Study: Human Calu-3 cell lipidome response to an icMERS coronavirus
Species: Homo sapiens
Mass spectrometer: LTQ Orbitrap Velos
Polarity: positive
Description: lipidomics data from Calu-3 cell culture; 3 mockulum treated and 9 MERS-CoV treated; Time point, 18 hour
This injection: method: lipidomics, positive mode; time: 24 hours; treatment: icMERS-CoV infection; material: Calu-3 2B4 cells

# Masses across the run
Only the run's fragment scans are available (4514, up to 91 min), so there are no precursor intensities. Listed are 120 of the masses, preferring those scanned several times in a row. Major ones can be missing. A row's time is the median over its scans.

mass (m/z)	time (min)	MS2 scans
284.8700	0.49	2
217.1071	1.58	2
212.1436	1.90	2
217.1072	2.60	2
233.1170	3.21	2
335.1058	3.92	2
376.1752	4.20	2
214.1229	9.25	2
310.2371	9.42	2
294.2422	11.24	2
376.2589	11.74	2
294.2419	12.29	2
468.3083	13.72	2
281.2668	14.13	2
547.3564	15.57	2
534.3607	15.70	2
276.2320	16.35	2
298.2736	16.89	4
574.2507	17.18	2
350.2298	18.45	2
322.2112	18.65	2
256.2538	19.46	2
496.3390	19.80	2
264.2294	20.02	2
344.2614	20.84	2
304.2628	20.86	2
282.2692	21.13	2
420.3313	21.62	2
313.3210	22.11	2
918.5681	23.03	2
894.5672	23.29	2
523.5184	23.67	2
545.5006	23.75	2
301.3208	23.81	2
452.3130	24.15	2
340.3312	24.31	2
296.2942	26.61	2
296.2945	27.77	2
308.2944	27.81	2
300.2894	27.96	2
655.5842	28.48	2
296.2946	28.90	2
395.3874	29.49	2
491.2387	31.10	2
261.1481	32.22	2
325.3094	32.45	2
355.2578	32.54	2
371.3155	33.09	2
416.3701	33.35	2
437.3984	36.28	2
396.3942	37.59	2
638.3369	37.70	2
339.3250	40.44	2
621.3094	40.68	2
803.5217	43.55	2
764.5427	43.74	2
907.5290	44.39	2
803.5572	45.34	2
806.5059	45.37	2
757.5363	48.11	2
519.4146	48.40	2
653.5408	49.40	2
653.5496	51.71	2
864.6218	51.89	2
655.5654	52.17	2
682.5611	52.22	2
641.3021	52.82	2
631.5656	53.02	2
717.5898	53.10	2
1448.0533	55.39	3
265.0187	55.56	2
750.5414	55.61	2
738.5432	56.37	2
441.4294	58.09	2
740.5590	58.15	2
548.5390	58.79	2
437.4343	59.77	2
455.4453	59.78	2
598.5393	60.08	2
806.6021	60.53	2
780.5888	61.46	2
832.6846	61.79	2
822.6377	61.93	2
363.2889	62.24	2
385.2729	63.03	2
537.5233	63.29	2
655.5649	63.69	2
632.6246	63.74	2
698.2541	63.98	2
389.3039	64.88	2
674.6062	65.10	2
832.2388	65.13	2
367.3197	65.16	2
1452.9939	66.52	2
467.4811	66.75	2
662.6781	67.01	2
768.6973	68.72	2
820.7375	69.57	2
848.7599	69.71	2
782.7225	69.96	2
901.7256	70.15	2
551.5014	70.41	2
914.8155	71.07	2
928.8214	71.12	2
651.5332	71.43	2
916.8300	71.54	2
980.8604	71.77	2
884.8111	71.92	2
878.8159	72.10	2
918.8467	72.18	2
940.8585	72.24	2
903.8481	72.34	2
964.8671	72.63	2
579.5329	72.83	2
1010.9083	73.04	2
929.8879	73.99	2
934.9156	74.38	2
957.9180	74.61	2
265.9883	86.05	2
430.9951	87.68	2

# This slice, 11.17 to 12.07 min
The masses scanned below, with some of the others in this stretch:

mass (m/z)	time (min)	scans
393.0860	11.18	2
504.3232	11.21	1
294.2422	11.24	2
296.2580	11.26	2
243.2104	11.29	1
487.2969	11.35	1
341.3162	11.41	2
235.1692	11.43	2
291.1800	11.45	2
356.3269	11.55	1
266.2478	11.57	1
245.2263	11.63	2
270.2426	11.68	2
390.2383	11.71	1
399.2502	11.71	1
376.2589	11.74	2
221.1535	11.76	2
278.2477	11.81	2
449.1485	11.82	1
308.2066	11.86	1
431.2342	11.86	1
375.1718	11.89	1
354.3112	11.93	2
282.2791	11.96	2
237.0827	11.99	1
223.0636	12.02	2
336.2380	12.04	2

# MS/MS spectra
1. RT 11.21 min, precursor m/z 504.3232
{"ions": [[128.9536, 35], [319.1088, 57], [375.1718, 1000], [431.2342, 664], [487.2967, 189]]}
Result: Ion formula probably C29H47NO4P+. Confidence 0.59.
Possible structures for C29H43O4P [M+NH4]+ (probability): CC(C)(C)c1cc2c(c(C(C)(C)C)c1)OP(=O)(O)Oc1c(cc(C(C)(C)C)cc1C(C)(C)C)C2: 0.47; something else: 0.53
Fragment ions: m/z 487.2967 C29H44O4P+ (NH3 lost); m/z 431.2342 C25H36O4P+ (C4H11N lost); m/z 375.1718 C21H28O4P+; m/z 319.1088 C17H20O4P+

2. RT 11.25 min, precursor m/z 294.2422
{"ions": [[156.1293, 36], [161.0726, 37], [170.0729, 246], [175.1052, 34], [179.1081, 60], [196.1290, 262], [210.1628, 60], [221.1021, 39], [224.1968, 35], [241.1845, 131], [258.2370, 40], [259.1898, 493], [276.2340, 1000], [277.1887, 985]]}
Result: Composition C18H32NO2+; not identified further. This scan alone may not settle the call. Some main peaks are unassigned, so the spectrum may be mixed.

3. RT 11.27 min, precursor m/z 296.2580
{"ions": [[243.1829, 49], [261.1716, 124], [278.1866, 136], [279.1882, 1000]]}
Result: Composition C18H34NO2+; not identified further. This ion alone may not settle the call. Some main peaks are unassigned, so the spectrum may be mixed.

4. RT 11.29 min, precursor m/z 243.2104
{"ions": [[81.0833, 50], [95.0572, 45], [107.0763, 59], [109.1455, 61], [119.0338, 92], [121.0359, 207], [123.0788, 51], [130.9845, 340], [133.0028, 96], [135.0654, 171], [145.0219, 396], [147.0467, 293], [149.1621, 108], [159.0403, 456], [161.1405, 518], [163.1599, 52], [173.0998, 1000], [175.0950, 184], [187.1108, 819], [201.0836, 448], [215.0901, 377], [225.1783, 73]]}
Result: Ion formula probably C18H27+. Possibly formed in the source. Some main peaks are unassigned, so the spectrum may be mixed.

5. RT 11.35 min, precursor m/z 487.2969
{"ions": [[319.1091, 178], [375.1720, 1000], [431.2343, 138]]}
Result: Tentatively CC(C)(C)c1cc2c(c(C(C)(C)C)c1)OP(=O)(O)Oc1c(cc(C(C)(C)C)cc1C(C)(C)C)C2 (C29H43O4P, [M+H]+). Confidence 0.53. Class: Organic phosphoric acids and derivatives.
Possible structures for C29H43O4P [M+H]+ (probability): CC(C)(C)c1cc2c(c(C(C)(C)C)c1)OP(=O)(O)Oc1c(cc(C(C)(C)C)cc1C(C)(C)C)C2: 0.53; CC(C)(C)c1ccc2c(C(C)(C)C)c1Cc1c(C(C)(C)C)ccc(c1C(C)(C)C)OP(=O)(O)O2: 0.04; COP1(=O)Oc2c(cc(C(C)(C)C)cc2C(C)(C)C)-c2cc(C(C)(C)C)cc(C(C)(C)C)c2O1: 0.04; CC(C)(C)c1cc2c(c(C(C)(C)C)c1)Cc1c(cc(C(C)(C)C)cc1C(C)(C)C)OP(=O)(O)O2: 0.04; something else: 0.35
Fragment ions: m/z 431.2343 C25H36O4P+ (C4H8 lost); m/z 375.1720 C21H28O4P+; m/z 319.1091 C17H20O4P+

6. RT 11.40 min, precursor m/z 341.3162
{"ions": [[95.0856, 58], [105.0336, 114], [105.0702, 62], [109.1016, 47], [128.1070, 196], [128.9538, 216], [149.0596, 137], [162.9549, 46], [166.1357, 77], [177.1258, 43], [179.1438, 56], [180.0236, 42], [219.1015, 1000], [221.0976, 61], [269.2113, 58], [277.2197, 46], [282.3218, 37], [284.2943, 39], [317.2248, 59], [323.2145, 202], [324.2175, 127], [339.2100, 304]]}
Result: Low-mass fragments fit 128.1070 C7H14NO+, 105.0702 C8H9+, 95.0856 C7H11+.

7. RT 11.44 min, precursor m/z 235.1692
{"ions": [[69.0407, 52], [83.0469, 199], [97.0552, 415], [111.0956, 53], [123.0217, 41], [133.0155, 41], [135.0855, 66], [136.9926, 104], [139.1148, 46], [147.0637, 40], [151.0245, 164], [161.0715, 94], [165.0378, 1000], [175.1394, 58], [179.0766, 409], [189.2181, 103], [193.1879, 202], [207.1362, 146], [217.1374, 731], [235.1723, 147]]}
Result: Composition C15H23O2+; not identified further. This scan alone may not settle the call. Some main peaks are unassigned, so the spectrum may be mixed.

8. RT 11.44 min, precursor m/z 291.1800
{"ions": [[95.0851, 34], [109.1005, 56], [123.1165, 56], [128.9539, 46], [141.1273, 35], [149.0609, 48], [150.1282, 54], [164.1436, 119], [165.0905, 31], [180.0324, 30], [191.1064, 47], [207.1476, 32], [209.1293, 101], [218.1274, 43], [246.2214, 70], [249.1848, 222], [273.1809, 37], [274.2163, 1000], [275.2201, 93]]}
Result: Ion formula probably C14H27O6+. This ion alone may not settle the call.

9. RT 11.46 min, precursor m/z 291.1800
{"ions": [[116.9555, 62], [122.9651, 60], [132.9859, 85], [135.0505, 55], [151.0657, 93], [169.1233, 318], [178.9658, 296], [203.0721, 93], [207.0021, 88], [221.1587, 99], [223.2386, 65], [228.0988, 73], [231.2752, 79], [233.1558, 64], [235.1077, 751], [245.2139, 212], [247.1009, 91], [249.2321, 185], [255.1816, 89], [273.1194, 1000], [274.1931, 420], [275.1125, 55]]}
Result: Ion formula probably C14H27O6+. This ion alone may not settle the call. Some main peaks are unassigned, so the spectrum may be mixed.

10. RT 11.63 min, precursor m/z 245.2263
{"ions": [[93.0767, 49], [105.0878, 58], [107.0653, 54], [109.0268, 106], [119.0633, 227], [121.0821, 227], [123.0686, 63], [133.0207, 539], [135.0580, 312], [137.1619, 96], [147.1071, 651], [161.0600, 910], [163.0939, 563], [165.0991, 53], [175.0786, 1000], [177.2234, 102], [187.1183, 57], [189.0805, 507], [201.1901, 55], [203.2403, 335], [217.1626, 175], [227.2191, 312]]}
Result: Composition C18H29+; not identified further. This scan alone may not settle the call. Some main peaks are unassigned, so the spectrum may be mixed.

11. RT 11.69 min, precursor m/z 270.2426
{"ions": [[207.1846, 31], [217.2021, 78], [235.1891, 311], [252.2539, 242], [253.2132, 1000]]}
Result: Ion formula probably C16H32NO2+. This scan alone may not settle the call.

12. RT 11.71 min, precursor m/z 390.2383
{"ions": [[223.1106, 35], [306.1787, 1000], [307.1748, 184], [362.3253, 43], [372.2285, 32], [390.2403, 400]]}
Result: Composition C21H32N3O4+; not identified further. This scan alone may not settle the call.

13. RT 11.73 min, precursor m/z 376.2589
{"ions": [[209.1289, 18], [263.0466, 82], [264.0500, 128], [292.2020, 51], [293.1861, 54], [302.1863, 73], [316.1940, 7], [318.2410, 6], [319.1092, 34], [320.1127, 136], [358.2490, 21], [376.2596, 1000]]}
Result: Ion formula probably C21H34N3O3+. The call may need more than this one scan.

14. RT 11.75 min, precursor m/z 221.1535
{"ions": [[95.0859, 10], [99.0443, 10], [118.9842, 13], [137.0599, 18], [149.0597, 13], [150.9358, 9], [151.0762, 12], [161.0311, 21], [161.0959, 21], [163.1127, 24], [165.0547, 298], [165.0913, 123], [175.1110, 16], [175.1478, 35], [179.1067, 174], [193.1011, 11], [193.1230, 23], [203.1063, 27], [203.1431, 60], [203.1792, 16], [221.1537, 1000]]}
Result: Likely formula C14H20O2 ([M+H]+, ion C14H21O2+). Confidence 0.75.
Fragment ions: m/z 221.1537 C14H21O2+ precursor; m/z 203.1431 C14H19O+ (H2O lost); m/z 193.1230 C12H17O2+ (C2H4 lost); m/z 179.1067 C11H15O2+ (C3H6 lost); m/z 175.1478 C13H19+ (CH2O2 lost); m/z 175.1110 C12H15O+ (C2H6O lost); m/z 165.0913 C10H13O2+ (C4H8 lost); m/z 161.0959 C11H13O+ (C3H8O lost); m/z 149.0597 C9H9O2+ (C5H12 lost); m/z 137.0599 C8H9O2+ (C6H12 lost)

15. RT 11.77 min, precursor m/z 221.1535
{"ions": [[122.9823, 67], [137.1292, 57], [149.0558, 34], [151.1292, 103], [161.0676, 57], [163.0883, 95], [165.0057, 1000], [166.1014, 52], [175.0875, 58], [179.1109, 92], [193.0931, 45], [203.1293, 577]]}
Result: Composition C14H21O2+; not identified further. This scan alone may not settle the call. Some main peaks are unassigned, so the spectrum may be mixed.

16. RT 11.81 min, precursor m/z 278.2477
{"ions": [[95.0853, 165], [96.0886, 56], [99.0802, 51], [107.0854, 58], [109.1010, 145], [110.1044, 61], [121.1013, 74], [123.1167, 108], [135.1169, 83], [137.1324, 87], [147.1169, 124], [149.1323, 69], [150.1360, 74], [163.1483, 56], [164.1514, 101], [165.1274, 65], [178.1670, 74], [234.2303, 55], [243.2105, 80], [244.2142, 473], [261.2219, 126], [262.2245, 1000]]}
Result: Composition C18H32NO+; not identified further. This scan alone may not settle the call. Some main peaks are unassigned, so the spectrum may be mixed.

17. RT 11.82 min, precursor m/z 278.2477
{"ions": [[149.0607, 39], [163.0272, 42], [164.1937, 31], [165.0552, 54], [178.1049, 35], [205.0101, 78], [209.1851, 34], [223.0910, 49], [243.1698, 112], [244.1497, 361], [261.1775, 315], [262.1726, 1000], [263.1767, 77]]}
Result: Composition C18H32NO+; not identified further. This scan alone may not settle the call. Some main peaks are unassigned, so the spectrum may be mixed.

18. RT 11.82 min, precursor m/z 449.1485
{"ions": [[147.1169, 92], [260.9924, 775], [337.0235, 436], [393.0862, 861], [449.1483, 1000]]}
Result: Ranked ion formulas (unconfirmed): C19H31O8P2+ 0.40; C24H27NaO5P+ 0.12. Neutral losses: C4H8 to 393.0862. Low-mass fragments fit 147.1169 C11H15+.

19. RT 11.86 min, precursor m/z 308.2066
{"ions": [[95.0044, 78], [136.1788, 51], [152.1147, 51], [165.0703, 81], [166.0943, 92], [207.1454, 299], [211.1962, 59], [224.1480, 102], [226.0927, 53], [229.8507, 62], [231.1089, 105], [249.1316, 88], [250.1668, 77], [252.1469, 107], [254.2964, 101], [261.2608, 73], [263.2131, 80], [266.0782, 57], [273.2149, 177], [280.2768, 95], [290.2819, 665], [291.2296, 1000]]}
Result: Ion formula probably C14H30NO6+. This ion alone may not settle the call. Some main peaks are unassigned, so the spectrum may be mixed.

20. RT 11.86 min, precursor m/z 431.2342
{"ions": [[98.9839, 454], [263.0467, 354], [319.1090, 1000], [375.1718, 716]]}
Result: Ranked ion formulas (unconfirmed): C25H36O4P+ 0.32. Neutral losses: C4H8 to 375.1718.

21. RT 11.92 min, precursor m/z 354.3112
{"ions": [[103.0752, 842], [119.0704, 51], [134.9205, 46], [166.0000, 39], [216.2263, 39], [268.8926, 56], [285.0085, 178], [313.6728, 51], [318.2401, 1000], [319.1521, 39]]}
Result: Likely siloxane background ion. This scan alone may not settle the call. Confidence 0.93.

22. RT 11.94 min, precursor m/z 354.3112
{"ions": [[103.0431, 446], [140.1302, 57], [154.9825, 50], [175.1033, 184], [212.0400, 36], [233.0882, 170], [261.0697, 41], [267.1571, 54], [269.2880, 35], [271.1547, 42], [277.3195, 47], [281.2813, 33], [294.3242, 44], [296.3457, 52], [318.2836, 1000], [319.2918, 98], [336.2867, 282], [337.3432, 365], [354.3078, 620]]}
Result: Likely siloxane background ion. This scan alone may not settle the call. Confidence 0.93.

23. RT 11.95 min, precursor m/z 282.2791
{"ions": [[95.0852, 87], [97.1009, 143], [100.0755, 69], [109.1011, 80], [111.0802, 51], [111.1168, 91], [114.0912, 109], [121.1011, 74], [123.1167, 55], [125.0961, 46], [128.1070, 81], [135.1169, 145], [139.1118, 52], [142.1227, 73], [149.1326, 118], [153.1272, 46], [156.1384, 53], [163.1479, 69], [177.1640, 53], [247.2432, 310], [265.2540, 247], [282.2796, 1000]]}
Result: Tentatively the lipid FA 18:1 amide (C18H35NO, [M+H]+). Confidence 0.61.
Fragment ions: m/z 282.2796 C18H36NO+ precursor; m/z 247.2432 C18H31+ (H2O + NH3 lost); m/z 156.1384 C9H18NO+; m/z 153.1272 C10H17O+; m/z 149.1326 C11H17+; m/z 142.1227 C8H16NO+; m/z 139.1118 C9H15O+; m/z 135.1169 C10H15+; m/z 128.1070 C7H14NO+; m/z 125.0961 C8H13O+; m/z 123.1167 C9H15+; m/z 121.1011 C9H13+; m/z 114.0912 C6H12NO+; m/z 111.1168 C8H15+; m/z 111.0802 C7H11O+; m/z 109.1011 C8H13+; m/z 100.0755 C5H10NO+; m/z 97.1009 C7H13+; m/z 95.0852 C7H11+

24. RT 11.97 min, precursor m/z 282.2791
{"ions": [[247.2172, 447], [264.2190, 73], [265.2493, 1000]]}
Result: Ion formula probably C18H36NO+.

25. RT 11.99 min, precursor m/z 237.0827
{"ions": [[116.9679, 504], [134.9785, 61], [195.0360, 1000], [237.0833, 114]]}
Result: Likely inorganic or metal-containing ion. Confidence 0.93.

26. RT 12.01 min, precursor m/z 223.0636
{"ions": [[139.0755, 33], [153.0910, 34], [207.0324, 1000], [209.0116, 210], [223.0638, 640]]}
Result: Likely siloxane background ion. Confidence 0.95.

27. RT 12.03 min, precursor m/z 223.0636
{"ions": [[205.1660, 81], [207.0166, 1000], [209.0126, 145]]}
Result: Likely siloxane background ion. This scan alone may not settle the call. Confidence 0.93.

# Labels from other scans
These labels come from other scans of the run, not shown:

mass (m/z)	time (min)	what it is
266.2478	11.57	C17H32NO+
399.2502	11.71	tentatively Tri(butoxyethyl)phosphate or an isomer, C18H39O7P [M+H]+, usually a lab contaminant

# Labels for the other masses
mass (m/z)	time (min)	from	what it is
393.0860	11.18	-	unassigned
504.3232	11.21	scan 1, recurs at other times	tentatively C29H47NO4P+ (perhaps background, or a peak's tail)
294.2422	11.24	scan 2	probably C18H32NO2+ (the spectrum may be mixed)
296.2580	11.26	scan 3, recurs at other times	probably C18H34NO2+ (the spectrum may be mixed) (perhaps background, or a peak's tail)
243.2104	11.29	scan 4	tentatively C18H27+ (the spectrum may be mixed)
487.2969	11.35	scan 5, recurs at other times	tentatively CC(C)(C)c1cc2c(c(C(C)(C)C)c1)OP(=O)(O)Oc1c(cc(C(C)(C)C)cc1C(C)(C)C)C2, C29H43O4P [M+H]+, usually a lab contaminant (perhaps background, or a peak's tail)
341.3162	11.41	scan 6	unassigned
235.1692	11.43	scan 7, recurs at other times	probably C15H23O2+ (the spectrum may be mixed) (perhaps background, or a peak's tail)
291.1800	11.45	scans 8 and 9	tentatively C14H27O6+
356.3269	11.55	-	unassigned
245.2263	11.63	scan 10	probably C18H29+ (the spectrum may be mixed)
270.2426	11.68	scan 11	tentatively C16H32NO2+
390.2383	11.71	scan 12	probably C21H32N3O4+
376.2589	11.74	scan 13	tentatively C21H34N3O3+
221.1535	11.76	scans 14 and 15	probably C14H20O2 [M+H]+
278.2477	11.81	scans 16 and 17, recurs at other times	probably C18H32NO+ (the spectrum may be mixed) (perhaps background, or a peak's tail)
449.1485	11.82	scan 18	unassigned
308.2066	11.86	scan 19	tentatively C14H30NO6+ (the spectrum may be mixed)
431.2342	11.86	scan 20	unassigned
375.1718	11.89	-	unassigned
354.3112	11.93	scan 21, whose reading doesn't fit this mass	unassigned
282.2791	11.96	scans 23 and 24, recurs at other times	tentatively FA 18:1 amide, C18H35NO [M+H]+, usually a lab contaminant (perhaps background, or a peak's tail)
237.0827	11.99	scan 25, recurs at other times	probably an inorganic or metal-containing ion (perhaps background, or a peak's tail)
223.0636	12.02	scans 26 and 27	probably a siloxane background ion
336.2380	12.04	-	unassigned